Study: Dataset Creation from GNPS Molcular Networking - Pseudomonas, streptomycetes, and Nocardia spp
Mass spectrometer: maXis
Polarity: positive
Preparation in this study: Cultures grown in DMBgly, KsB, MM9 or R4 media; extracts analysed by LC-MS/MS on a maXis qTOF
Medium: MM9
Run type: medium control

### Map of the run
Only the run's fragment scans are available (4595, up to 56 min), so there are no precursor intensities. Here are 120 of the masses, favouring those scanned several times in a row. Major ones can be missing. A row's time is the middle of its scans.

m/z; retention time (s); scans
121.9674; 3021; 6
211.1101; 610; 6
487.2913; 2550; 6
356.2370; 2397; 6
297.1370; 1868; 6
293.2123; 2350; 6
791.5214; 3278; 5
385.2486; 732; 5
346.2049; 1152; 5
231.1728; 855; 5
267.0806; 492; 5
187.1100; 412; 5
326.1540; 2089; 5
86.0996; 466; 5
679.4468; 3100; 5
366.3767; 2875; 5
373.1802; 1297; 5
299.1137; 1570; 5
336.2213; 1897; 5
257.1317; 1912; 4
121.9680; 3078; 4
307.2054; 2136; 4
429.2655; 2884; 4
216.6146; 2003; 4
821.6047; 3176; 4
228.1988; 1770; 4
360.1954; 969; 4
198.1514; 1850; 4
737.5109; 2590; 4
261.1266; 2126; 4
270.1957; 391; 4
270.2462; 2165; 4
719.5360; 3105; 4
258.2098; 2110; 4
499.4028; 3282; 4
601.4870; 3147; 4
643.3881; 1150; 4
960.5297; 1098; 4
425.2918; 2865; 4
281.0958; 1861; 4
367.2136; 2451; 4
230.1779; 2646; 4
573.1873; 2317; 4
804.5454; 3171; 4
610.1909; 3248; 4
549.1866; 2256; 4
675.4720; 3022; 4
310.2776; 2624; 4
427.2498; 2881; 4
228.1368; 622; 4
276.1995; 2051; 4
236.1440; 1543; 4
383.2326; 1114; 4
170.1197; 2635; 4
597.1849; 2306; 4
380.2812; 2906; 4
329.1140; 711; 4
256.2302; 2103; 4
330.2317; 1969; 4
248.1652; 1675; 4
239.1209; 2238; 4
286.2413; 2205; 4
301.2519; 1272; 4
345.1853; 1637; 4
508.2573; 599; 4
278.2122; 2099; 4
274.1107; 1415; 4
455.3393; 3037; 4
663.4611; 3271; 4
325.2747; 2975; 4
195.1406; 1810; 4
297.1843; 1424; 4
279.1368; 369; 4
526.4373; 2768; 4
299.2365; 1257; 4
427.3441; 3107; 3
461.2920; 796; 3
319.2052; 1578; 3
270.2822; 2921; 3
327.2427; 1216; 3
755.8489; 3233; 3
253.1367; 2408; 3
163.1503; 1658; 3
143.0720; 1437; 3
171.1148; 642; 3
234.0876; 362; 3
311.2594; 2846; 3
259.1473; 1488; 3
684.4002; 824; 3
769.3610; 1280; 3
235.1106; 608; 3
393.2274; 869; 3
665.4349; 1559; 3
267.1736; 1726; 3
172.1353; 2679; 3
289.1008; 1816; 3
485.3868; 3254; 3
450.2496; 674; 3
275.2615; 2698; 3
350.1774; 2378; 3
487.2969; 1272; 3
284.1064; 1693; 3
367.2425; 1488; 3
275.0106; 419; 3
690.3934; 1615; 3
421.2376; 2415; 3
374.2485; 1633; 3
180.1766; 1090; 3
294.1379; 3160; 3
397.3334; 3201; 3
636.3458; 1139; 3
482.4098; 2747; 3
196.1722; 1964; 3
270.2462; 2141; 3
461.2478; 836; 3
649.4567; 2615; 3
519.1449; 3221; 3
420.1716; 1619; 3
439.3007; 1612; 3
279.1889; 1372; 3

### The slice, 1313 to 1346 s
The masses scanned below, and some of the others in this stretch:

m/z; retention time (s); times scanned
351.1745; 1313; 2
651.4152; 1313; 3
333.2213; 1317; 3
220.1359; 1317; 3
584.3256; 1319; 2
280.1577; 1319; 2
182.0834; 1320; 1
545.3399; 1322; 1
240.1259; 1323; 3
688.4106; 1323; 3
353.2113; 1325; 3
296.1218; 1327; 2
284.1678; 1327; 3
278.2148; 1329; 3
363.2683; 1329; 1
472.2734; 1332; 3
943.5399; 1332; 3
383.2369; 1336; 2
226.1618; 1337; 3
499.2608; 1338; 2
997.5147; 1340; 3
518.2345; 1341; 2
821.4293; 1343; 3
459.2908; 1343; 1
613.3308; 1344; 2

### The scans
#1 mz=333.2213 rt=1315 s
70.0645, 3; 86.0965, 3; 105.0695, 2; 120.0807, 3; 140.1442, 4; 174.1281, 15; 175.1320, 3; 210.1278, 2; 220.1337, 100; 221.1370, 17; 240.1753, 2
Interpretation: Candidate ion formulas, none certain: C19H29N2O3+ 0.31. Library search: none.

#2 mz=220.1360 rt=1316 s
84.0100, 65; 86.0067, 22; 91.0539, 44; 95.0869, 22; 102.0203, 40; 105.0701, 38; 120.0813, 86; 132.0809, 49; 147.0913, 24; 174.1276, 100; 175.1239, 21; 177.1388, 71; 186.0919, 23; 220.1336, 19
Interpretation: Ion formula probably C13H18NO2+.

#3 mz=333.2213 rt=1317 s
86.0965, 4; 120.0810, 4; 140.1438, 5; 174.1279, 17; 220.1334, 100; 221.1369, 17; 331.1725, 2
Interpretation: By mass alone: 140.1438 C9H18N+. Candidate ion formulas, none certain: C19H29N2O3+ 0.38. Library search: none.

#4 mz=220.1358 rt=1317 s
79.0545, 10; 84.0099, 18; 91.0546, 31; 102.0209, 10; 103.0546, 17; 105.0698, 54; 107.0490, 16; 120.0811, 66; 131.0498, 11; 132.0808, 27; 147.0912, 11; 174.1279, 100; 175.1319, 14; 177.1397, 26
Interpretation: C13H18NO2+; most likely C13H17NO2 as [M+H]+. No structure assigned. (p = 0.88).
Peak formulas, by exact mass: 174.1279 = C12H16N+ (CH2O2 lost); 132.0808 = C9H10N+ (C4H8O2 lost); 131.0498 = C9H7O+ (C4H11NO lost); 120.0811 = C8H10N+; 107.0490 = C7H7O+; 105.0698 = C8H9+; 103.0546 = C8H7+; 91.0546 = C7H7+; 79.0545 = C6H7+

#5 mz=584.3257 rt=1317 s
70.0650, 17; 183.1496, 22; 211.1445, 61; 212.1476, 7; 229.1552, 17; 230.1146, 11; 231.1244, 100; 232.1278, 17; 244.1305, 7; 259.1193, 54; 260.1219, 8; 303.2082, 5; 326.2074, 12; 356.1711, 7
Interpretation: Ion formula probably C29H42N7O6+. (p = 0.67).
Peak formulas, by exact mass: 356.1711 = C18H22N5O3+; 326.2074 = C16H28N3O4+; 303.2082 = C18H27N2O2+; 259.1193 = C13H15N4O2+; 244.1305 = C11H14N7+; 231.1244 = C12H15N4O+; 229.1552 = C11H21N2O3+; 211.1445 = C11H19N2O2+; 183.1496 = C10H19N2O+; 70.0650 = C4H8N+

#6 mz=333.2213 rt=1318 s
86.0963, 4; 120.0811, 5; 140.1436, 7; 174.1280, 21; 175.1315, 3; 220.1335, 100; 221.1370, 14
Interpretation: By mass alone: 140.1436 C9H18N+, 120.0811 C8H10N+. Candidate ion formulas, none certain: C19H29N2O3+ 0.39. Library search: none.

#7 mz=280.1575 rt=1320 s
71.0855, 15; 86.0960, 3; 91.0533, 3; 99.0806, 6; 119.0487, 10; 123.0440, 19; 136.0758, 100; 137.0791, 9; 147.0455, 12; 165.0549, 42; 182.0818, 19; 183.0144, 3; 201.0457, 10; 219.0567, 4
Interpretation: Composition C15H22NO4+; not identified further. (p = 1.00).
Peak formulas, by exact mass: 182.0818 = C9H12NO3+ (C6H10O lost); 165.0549 = C9H9O3+; 136.0758 = C8H10NO+; 123.0440 = C7H7O2+; 119.0487 = C8H7O+; 99.0806 = C6H11O+; 71.0855 = C5H11+

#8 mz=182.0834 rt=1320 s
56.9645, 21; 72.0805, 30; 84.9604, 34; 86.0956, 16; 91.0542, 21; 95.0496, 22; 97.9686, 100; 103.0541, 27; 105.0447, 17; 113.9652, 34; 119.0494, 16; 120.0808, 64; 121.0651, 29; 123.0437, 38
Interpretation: C9H12NO3+; most likely C9H11NO3 as [M+H]+. No structure assigned.

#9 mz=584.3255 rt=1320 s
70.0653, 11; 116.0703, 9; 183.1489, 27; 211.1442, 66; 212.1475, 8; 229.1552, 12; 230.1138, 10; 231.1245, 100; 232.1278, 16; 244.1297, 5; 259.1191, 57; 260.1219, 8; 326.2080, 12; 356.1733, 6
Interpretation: Ion formula probably C29H42N7O6+. (p = 0.67).
Peak formulas, by exact mass: 259.1191 = C13H15N4O2+; 244.1297 = C10H18N3O4+; 231.1245 = C12H15N4O+; 230.1138 = C9H16N3O4+; 229.1552 = C11H21N2O3+; 211.1442 = C11H19N2O2+; 183.1489 = C10H19N2O+; 116.0703 = C5H10NO2+; 70.0653 = C4H8N+

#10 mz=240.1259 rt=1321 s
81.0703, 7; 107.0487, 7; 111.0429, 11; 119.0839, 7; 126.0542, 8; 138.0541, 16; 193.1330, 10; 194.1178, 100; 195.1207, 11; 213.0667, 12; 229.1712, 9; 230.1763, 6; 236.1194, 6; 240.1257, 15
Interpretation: Ion formula probably C12H18NO4+. (p = 0.69).
Peak formulas, by exact mass: 240.1257 = C12H18NO4+ (precursor); 194.1178 = C11H16NO2+ (CH2O2 lost); 138.0541 = C7H8NO2+; 126.0542 = C6H8NO2+; 107.0487 = C7H7O+; 81.0703 = C6H9+

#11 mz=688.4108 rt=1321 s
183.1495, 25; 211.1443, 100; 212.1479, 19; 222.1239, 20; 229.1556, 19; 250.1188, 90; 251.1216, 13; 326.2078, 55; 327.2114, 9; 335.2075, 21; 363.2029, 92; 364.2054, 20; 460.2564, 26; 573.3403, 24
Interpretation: Ion formula probably C34H54N7O8+. (p = 0.54).
Peak formulas, by exact mass: 573.3403 = C29H45N6O6+; 460.2564 = C23H34N5O5+; 326.2078 = C16H28N3O4+; 250.1188 = C12H16N3O3+; 229.1556 = C11H21N2O3+; 222.1239 = C11H16N3O2+; 211.1443 = C11H19N2O2+; 183.1495 = C10H19N2O+

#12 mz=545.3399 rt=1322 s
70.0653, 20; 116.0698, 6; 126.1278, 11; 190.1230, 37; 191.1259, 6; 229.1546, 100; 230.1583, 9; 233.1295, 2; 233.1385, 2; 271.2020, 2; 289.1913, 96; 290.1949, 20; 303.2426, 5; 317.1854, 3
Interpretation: By mass alone: 126.1278 C8H16N+, 70.0653 C4H8N+. No formula scored well. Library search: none.

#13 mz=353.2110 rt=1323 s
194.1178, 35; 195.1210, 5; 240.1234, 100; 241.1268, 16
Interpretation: Candidate ion formulas, none certain: C18H29N2O5+ 0.22. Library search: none.

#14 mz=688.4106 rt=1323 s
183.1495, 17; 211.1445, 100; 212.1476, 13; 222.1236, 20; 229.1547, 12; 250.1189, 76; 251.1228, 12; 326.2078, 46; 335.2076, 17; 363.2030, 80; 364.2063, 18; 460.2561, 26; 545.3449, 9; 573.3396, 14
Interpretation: Ion formula probably C34H54N7O8+. (p = 0.54).
Peak formulas, by exact mass: 573.3396 = C29H45N6O6+; 545.3449 = C28H45N6O5+; 460.2561 = C23H34N5O5+; 326.2078 = C16H28N3O4+; 250.1189 = C12H16N3O3+; 229.1547 = C11H21N2O3+; 222.1236 = C11H16N3O2+; 211.1445 = C11H19N2O2+; 183.1495 = C10H19N2O+

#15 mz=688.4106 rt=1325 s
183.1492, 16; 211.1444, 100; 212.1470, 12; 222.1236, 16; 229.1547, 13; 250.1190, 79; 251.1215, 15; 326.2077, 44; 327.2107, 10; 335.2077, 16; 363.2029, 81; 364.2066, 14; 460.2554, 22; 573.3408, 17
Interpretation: Ion formula probably C34H54N7O8+. (p = 0.54).
Peak formulas, by exact mass: 460.2554 = C23H34N5O5+; 326.2077 = C16H28N3O4+; 250.1190 = C12H16N3O3+; 229.1547 = C11H21N2O3+; 222.1236 = C11H16N3O2+; 211.1444 = C11H19N2O2+; 183.1492 = C10H19N2O+

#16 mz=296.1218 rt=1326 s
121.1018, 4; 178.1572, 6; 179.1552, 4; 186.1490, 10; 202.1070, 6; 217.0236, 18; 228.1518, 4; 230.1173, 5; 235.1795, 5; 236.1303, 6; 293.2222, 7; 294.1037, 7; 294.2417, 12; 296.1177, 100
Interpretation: No formula scored well. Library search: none.

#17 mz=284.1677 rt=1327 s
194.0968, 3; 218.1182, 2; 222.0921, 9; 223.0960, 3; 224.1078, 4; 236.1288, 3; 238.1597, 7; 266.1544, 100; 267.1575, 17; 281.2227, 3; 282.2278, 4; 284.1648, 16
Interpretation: C18H22NO2+; most likely C18H21NO2 as [M+H]+. No structure assigned. (p = 0.76).
Peak formulas, by exact mass: 284.1648 = C18H22NO2+ (precursor); 266.1544 = C18H20NO+ (H2O lost); 238.1597 = C17H20N+ (CH2O2 lost); 224.1078 = C15H14NO+ (C3H8O lost); 222.0921 = C15H12NO+

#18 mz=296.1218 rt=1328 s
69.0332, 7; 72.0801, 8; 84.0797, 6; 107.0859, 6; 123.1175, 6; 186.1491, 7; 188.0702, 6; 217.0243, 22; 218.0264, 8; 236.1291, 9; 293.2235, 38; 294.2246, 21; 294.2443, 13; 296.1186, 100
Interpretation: No formula scored well. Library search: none.

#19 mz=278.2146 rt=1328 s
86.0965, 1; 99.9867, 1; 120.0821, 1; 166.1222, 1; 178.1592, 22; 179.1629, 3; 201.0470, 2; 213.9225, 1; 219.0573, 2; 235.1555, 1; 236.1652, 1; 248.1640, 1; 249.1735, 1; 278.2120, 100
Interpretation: Composition C17H28NO2+; not identified further. (p = 0.99).
Peak formulas, by exact mass: 278.2120 = C17H28NO2+ (precursor); 178.1592 = C12H20N+; 86.0965 = C5H12N+

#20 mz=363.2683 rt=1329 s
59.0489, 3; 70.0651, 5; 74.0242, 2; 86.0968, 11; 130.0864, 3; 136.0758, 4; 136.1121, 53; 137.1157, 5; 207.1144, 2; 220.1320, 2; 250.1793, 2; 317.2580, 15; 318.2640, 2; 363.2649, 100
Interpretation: C21H35N2O3+; most likely C21H34N2O3 as [M+H]+. No structure assigned. (p = 0.75).
Peak formulas, by exact mass: 363.2649 = C21H35N2O3+ (precursor); 317.2580 = C20H33N2O+ (CH2O2 lost); 136.1121 = C9H14N+; 136.0758 = C8H10NO+; 130.0864 = C6H12NO2+; 86.0968 = C5H12N+; 70.0651 = C4H8N+; 59.0489 = C3H7O+

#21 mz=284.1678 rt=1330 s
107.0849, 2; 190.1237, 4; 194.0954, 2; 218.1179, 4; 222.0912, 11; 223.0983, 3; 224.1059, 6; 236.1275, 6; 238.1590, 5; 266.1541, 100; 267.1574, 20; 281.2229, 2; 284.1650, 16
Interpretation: C18H22NO2+; most likely C18H21NO2 as [M+H]+. No structure assigned. (p = 0.76).
Peak formulas, by exact mass: 284.1650 = C18H22NO2+ (precursor); 266.1541 = C18H20NO+ (H2O lost); 238.1590 = C17H20N+ (CH2O2 lost); 222.0912 = C15H12NO+; 218.1179 = C13H16NO2+ (C5H6 lost)

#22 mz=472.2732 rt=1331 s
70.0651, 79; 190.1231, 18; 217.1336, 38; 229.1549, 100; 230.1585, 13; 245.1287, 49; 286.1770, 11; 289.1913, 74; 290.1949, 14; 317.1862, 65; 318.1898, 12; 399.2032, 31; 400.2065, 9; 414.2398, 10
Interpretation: By mass alone: 70.0651 C4H8N+. No formula scored well. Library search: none.

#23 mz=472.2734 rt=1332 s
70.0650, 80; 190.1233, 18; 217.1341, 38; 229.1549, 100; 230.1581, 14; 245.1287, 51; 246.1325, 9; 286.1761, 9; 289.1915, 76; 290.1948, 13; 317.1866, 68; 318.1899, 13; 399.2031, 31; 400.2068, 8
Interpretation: By mass alone: 70.0650 C4H8N+. No formula scored well. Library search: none.

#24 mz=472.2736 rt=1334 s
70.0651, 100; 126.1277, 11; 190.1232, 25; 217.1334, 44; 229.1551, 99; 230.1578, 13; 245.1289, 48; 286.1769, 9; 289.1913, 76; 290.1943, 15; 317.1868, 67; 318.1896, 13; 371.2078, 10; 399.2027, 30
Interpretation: By mass alone: 126.1277 C8H16N+, 70.0651 C4H8N+. No formula scored well. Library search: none.

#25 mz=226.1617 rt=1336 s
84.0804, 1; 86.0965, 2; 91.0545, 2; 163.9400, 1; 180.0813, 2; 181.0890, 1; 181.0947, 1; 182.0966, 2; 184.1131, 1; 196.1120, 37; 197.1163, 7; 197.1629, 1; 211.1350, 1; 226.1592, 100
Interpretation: Composition C16H20N+; not identified further. (p = 0.98).
Peak formulas, by exact mass: 226.1592 = C16H20N+ (precursor); 196.1120 = C14H14N+ (C2H6 lost); 182.0966 = C13H12N+ (C3H8 lost); 91.0545 = C7H7+; 86.0965 = C5H12N+

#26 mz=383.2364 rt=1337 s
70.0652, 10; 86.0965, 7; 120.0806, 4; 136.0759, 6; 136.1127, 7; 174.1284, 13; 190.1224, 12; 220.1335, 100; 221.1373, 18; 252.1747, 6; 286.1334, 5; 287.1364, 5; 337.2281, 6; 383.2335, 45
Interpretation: C23H31N2O3+; most likely C23H30N2O3 as [M+H]+. No structure assigned. (p = 0.97).
Peak formulas, by exact mass: 383.2335 = C23H31N2O3+ (precursor); 337.2281 = C22H29N2O+ (CH2O2 lost); 252.1747 = C18H22N+; 220.1335 = C13H18NO2+; 190.1224 = C12H16NO+; 174.1284 = C12H16N+; 136.1127 = C9H14N+; 136.0759 = C8H10NO+; 120.0806 = C8H10N+; 86.0965 = C5H12N+; 70.0652 = C4H8N+

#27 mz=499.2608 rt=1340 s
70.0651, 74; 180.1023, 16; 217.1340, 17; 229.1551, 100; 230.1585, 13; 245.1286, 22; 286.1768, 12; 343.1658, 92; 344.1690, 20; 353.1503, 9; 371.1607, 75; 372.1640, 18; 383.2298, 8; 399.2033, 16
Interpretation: By mass alone: 70.0651 C4H8N+. No formula scored well. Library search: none.

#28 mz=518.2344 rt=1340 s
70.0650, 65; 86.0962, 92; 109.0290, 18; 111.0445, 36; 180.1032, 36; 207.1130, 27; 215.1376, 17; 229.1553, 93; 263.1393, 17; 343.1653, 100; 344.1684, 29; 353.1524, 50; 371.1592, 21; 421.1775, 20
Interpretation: By mass alone: 111.0445 C6H7O2+, 109.0290 C6H5O2+, 86.0962 C5H12N+, 70.0650 C4H8N+. No formula scored well. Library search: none.

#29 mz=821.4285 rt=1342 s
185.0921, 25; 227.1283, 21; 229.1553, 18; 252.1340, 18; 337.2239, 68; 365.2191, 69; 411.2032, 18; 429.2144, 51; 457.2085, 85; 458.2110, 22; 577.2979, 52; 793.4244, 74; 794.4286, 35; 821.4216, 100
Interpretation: C41H57N8O10+; most likely C41H56N8O10 as [M+H]+. No structure assigned. (p = 0.78).
Peak formulas, by exact mass: 821.4216 = C41H57N8O10+ (precursor); 793.4244 = C40H57N8O9+ (CO lost); 577.2979 = C27H41N6O8+; 337.2239 = C17H29N4O3+; 252.1340 = C12H18N3O3+; 229.1553 = C11H21N2O3+; 227.1283 = C12H19O4+; 185.0921 = C8H13N2O3+

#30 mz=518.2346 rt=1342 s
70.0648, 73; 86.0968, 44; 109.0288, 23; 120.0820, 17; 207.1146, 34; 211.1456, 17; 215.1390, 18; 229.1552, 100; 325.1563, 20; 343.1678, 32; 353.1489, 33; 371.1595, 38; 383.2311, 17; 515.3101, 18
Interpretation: By mass alone: 109.0288 C6H5O2+, 86.0968 C5H12N+, 70.0648 C4H8N+. No formula scored well. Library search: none.

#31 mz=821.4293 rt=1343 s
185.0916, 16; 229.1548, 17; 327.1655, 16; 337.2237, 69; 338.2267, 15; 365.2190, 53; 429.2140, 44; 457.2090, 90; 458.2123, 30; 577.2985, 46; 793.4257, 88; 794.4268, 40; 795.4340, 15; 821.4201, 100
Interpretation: C41H57N8O10+; most likely C41H56N8O10 as [M+H]+. No structure assigned. (p = 0.77).
Peak formulas, by exact mass: 821.4201 = C41H57N8O10+ (precursor); 793.4257 = C40H57N8O9+ (CO lost); 577.2985 = C27H41N6O8+; 229.1548 = C11H21N2O3+; 185.0916 = C8H13N2O3+

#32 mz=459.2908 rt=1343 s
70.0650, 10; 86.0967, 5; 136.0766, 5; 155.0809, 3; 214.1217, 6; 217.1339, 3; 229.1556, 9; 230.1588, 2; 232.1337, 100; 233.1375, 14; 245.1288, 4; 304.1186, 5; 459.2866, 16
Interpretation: By mass alone: 86.0967 C5H12N+, 70.0650 C4H8N+. No formula scored well. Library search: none.

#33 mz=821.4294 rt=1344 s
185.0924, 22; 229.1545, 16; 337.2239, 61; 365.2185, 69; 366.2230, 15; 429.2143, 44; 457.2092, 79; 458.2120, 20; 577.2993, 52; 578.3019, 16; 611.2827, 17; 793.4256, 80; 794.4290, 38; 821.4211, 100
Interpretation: C41H57N8O10+; most likely C41H56N8O10 as [M+H]+. No structure assigned. (p = 0.77).
Peak formulas, by exact mass: 821.4211 = C41H57N8O10+ (precursor); 793.4256 = C40H57N8O9+ (CO lost); 611.2827 = C30H39N6O8+; 337.2239 = C17H29N4O3+; 229.1545 = C11H21N2O3+; 185.0924 = C8H13N2O3+

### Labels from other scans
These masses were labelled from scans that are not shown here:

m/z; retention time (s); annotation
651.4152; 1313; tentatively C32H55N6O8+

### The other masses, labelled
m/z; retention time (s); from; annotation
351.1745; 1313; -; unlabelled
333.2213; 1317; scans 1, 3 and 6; unlabelled
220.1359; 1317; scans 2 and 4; probably C13H17NO2 [M+H]+
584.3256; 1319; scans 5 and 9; tentatively C29H42N7O6+
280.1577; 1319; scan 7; C15H22NO4+
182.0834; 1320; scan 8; probably C9H11NO3 [M+H]+
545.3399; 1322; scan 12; unlabelled
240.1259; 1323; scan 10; tentatively C12H18NO4+
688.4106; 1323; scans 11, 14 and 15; tentatively C34H54N7O8+
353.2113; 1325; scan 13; unlabelled
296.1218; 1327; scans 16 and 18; unlabelled
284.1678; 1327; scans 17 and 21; probably C18H21NO2 [M+H]+
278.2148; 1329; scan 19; C17H28NO2+
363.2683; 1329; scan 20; probably C21H34N2O3 [M+H]+
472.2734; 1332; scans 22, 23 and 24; unlabelled
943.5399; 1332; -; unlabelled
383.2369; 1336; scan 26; probably C23H30N2O3 [M+H]+
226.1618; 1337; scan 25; C16H20N+
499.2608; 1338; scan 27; unlabelled
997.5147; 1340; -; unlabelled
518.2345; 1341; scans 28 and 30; unlabelled
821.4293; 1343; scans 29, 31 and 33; probably C41H56N8O10 [M+H]+
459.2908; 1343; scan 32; unlabelled
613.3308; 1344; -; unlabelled